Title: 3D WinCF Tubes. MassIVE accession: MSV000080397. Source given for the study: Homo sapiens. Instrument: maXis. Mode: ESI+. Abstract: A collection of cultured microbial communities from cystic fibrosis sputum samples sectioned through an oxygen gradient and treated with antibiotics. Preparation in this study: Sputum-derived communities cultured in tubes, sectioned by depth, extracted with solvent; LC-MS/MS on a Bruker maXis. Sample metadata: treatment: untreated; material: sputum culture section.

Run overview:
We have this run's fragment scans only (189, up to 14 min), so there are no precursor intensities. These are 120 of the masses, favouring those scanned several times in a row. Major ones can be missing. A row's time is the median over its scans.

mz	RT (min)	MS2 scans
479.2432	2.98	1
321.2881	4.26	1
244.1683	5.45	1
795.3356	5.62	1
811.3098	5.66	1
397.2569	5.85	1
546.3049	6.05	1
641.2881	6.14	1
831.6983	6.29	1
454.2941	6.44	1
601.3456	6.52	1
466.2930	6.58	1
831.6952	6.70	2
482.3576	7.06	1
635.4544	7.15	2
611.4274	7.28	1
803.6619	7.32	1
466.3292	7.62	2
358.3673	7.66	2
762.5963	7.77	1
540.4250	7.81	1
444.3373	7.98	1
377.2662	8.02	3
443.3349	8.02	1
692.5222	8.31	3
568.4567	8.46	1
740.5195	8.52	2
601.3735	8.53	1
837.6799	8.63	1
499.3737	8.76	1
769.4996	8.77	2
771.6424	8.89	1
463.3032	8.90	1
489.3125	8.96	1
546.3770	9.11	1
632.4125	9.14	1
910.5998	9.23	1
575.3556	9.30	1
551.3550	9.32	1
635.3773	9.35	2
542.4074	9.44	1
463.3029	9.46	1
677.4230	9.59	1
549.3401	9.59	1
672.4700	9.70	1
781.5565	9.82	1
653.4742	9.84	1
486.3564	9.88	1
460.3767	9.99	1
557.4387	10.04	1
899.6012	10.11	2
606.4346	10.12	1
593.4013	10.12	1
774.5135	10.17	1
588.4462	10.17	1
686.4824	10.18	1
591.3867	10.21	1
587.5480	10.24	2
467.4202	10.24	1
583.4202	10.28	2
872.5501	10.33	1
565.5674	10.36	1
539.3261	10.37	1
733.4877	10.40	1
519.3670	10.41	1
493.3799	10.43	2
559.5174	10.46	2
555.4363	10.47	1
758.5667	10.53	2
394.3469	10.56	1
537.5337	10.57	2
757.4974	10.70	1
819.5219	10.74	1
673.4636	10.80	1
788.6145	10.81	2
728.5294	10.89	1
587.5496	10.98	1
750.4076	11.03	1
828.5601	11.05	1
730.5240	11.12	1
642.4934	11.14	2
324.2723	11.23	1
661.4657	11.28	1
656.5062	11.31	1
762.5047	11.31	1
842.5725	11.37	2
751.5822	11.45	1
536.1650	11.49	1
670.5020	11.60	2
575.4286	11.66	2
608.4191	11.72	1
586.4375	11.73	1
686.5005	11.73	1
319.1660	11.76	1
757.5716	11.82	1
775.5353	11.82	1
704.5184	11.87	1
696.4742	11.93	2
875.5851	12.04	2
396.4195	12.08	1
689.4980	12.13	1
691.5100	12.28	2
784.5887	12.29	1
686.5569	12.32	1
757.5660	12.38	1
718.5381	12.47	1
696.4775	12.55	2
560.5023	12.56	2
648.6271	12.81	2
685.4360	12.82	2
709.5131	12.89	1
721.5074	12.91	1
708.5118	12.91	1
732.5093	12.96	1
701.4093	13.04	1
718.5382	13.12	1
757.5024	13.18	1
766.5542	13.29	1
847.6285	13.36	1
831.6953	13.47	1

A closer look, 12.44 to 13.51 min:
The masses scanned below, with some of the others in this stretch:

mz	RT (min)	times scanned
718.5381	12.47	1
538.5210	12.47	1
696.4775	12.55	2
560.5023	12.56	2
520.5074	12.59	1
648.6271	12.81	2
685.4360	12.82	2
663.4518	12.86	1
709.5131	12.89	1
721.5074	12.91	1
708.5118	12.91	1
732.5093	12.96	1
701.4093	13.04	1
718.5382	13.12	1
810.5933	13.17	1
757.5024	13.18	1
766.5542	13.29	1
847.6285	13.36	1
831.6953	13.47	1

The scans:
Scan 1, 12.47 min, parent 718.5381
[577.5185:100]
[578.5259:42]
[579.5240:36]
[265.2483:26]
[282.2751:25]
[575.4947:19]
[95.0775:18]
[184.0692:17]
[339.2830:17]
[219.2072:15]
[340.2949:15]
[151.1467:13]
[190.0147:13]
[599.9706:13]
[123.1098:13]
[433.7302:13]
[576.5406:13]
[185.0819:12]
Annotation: The ion is C39H77NO8P+.
Peak formulas, by exact mass: 578.5259 C33H73NO4P+; 577.5185 C37H69O4+; 151.1467 C11H19+

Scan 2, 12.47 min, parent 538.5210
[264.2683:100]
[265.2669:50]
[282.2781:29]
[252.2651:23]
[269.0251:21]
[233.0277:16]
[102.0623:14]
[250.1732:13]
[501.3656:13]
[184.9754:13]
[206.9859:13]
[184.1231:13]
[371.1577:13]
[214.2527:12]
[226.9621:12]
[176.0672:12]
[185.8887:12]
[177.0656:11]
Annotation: Fragments are those of a ceramide. Mass fits Cer 18:1;O2/16:0, C34H67NO3, as [M+H]+. Double-bond positions are not determined.
Peak formulas, by exact mass: 282.2781 C18H36NO+; 264.2683 C18H34N+; 214.2527 C14H32N+

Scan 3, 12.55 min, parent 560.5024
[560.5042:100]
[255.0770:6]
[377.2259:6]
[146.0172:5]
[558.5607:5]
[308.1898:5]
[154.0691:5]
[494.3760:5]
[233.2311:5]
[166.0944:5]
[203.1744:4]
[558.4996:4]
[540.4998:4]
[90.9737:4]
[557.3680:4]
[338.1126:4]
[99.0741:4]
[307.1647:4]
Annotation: Elutes with scan 2, and the two masses fit one molecule, C34H67NO3, as [M+H]+ there and [M+Na]+ here. The ion is then C34H67NNaO3+.

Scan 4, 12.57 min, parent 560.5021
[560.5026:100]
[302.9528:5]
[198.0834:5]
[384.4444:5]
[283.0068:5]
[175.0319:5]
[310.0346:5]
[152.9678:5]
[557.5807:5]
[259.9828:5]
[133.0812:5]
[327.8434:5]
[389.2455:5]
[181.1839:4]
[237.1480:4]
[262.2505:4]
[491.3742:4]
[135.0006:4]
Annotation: Comes out with scan 2, and together they fit one molecule, C34H67NO3, as [M+H]+ there and [M+Na]+ here. The ion is then C34H67NNaO3+.

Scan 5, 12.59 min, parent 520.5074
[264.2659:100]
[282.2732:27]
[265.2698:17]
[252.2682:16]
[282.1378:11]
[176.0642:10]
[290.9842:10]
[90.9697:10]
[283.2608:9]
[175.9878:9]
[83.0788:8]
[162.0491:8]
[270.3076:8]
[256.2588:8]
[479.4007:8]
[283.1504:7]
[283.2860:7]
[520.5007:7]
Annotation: Cer 18:1;O2/16:0, C34H67NO3, [M+H-H2O]+; ceramide by its class-specific fragments. Double-bond positions are not determined.
Peak formulas, by exact mass: 283.2608 C18H35O2+; 264.2659 C18H34N+; 252.2682 C17H34N+

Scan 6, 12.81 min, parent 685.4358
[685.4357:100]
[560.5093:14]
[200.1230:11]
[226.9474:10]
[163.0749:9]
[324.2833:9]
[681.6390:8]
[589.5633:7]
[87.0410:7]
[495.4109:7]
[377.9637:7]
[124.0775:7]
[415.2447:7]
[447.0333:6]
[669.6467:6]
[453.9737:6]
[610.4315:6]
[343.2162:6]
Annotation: The ion is C42H63NaO4P+. This ion alone may not settle the call.

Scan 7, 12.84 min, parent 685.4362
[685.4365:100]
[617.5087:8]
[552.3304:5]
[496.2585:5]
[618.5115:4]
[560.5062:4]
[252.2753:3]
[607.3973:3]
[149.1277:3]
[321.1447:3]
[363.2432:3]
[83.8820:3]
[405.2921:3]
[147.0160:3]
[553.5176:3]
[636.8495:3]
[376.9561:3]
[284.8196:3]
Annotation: The ion is C42H63NaO4P+. This ion alone may not settle the call.

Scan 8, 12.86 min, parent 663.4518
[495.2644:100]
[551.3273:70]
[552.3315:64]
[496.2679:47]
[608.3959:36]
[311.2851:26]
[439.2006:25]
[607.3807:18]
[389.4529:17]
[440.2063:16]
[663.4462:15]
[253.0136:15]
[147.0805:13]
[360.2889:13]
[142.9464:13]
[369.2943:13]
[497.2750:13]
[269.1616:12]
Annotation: [M+H]+ of C42H63O4P; probably Tris(2,4-di-tert-butylphenyl)phosphate, CC(C)(C)c1ccc(OP(=O)(Oc2ccc(C(C)(C)C)cc2C(C)(C)C)Oc2ccc(C(C)(C)C)cc2C(C)(C)C)c(C(C)(C)C)c1 or a near isomer.
Chance of each structure for C42H63O4P [M+H]+: Tris(2,4-di-tert-butylphenyl)phosphate, CC(C)(C)c1ccc(OP(=O)(Oc2ccc(C(C)(C)C)cc2C(C)(C)C)Oc2ccc(C(C)(C)C)cc2C(C)(C)C)c(C(C)(C)C)c1 50%; tris(2,6-ditert-butylphenyl) phosphate, CC(C)(C)c1cccc(C(C)(C)C)c1OP(=O)(Oc1c(C(C)(C)C)cccc1C(C)(C)C)Oc1c(C(C)(C)C)cccc1C(C)(C)C 3%; tris(3,4-ditert-butylphenyl) phosphate, CC(C)(C)c1ccc(OP(=O)(Oc2ccc(C(C)(C)C)c(C(C)(C)C)c2)Oc2ccc(C(C)(C)C)c(C(C)(C)C)c2)cc1C(C)(C)C 3%; other 44%
Peak formulas, by exact mass: 663.4462 precursor; 551.3273 C34H48O4P+; 495.2644 C30H40O4P+; 439.2006 C26H32O4P+; 147.0805 C10H11O+

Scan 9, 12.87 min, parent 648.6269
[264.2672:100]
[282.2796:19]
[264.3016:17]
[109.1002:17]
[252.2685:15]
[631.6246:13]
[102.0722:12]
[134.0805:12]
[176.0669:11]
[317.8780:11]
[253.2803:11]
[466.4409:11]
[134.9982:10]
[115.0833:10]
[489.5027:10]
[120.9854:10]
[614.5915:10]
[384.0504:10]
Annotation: [M+H]+ of Cer 18:1;O2/24:1, C42H81NO3 (rule-based lipid annotation). Double-bond positions are not determined.
Peak formulas, by exact mass: 489.5027 C34H65O+; 282.2796 C18H36NO+; 264.2672 C18H34N+; 252.2685 C17H34N+; 134.0805 C5H12NO3+; 109.1002 C8H13+

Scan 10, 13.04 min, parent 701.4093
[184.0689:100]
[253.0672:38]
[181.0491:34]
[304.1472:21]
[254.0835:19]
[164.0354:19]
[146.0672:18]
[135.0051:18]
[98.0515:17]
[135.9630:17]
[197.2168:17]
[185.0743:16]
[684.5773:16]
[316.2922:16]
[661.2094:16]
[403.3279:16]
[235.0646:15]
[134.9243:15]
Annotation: Tentative composition C42H63KO4P+. This ion alone may not settle the call. Much of the strong signal is not assigned to this ion.

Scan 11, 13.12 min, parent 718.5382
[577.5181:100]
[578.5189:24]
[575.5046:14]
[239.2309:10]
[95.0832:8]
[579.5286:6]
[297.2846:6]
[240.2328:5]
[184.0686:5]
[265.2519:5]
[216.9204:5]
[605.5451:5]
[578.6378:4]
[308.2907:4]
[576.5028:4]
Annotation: The ion is C39H77NO8P+.
Peak formulas, by exact mass: 577.5181 C37H69O4+; 575.5046 C37H67O4+; 265.2519 C18H33O+; 240.2328 C15H30NO+

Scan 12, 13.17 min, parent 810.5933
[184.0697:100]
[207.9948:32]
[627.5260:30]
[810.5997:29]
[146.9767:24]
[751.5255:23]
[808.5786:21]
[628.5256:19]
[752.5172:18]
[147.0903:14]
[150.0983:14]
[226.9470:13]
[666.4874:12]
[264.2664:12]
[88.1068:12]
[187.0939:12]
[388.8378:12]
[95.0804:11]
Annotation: Tentative composition C46H85NO8P+. A better scan would help confirm this.

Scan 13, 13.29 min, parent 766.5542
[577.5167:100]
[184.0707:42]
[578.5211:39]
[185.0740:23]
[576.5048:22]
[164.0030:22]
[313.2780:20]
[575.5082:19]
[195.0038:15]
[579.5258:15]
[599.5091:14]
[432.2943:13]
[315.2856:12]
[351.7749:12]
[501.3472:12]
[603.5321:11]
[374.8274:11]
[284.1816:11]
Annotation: Tentative composition C40H81NO10P+. A better scan would help confirm this.
Peak formulas, by exact mass: 603.5321 C39H71O4+; 577.5167 C37H69O4+; 576.5048 C33H71NO4P+; 432.2943 C22H42NO7+; 315.2856 C19H39O3+; 195.0038 C5H8O6P+

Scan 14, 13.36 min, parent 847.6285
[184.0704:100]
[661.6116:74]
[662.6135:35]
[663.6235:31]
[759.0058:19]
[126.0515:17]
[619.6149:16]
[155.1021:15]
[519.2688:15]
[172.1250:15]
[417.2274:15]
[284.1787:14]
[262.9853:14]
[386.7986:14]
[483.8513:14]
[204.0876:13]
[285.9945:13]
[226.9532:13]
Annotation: Tentative composition C46H89NO10P+. The selected precursor is its M+1 isotope peak.

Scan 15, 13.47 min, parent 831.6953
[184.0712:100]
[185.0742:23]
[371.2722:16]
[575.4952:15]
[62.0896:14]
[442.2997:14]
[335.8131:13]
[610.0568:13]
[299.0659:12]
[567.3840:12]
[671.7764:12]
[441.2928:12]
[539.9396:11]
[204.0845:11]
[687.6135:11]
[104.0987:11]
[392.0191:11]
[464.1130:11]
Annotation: A weak lead: SM 42:0;O4, C47H97N2O8P, [M+H-H2O]+.

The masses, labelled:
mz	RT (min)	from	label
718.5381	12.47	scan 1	C39H77NO8P+
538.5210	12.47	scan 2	Cer 18:1;O2/16:0, C34H67NO3 [M+H]+
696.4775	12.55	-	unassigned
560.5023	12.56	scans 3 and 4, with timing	probably [M+Na]+ of the molecule that gives 538.5210 (Cer 18:1;O2/16:0)
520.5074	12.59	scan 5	Cer 18:1;O2/16:0, C34H67NO3 [M+H-H2O]+
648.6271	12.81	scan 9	Cer 18:1;O2/24:1, C42H81NO3 [M+H]+
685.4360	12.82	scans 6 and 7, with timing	probably [M+Na]+ of the molecule that gives 663.4518 (likely Tris(2,4-di-tert-butylphenyl)phosphate or an isomer), usually a lab contaminant
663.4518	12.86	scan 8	likely Tris(2,4-di-tert-butylphenyl)phosphate or an isomer, C42H63O4P [M+H]+, usually a lab contaminant
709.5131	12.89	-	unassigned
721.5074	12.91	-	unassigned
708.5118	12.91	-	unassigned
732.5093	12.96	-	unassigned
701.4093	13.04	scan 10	tentatively C42H63KO4P+ (the spectrum may be mixed)
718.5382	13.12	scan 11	C39H77NO8P+
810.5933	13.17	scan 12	tentatively C46H85NO8P+
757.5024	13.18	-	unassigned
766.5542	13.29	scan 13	tentatively C40H81NO10P+
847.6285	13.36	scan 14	perhaps an isotope peak of C46H89NO10P+
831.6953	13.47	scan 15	tentatively SM 42:0;O4, C47H97N2O8P [M+H-H2O]+

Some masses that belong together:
- At 12.47 min, 2 masses probably come from one molecule, Cer 18:1;O2/16:0 (C34H67NO3): 538.5210 [M+H]+ and 560.5023 [M+Na]+.
- At 12.86 min, 2 masses probably come from one molecule, likely Tris(2,4-di-tert-butylphenyl)phosphate or an isomer (C42H63O4P), usually a lab contaminant: 663.4518 [M+H]+ and 685.4360 [M+Na]+.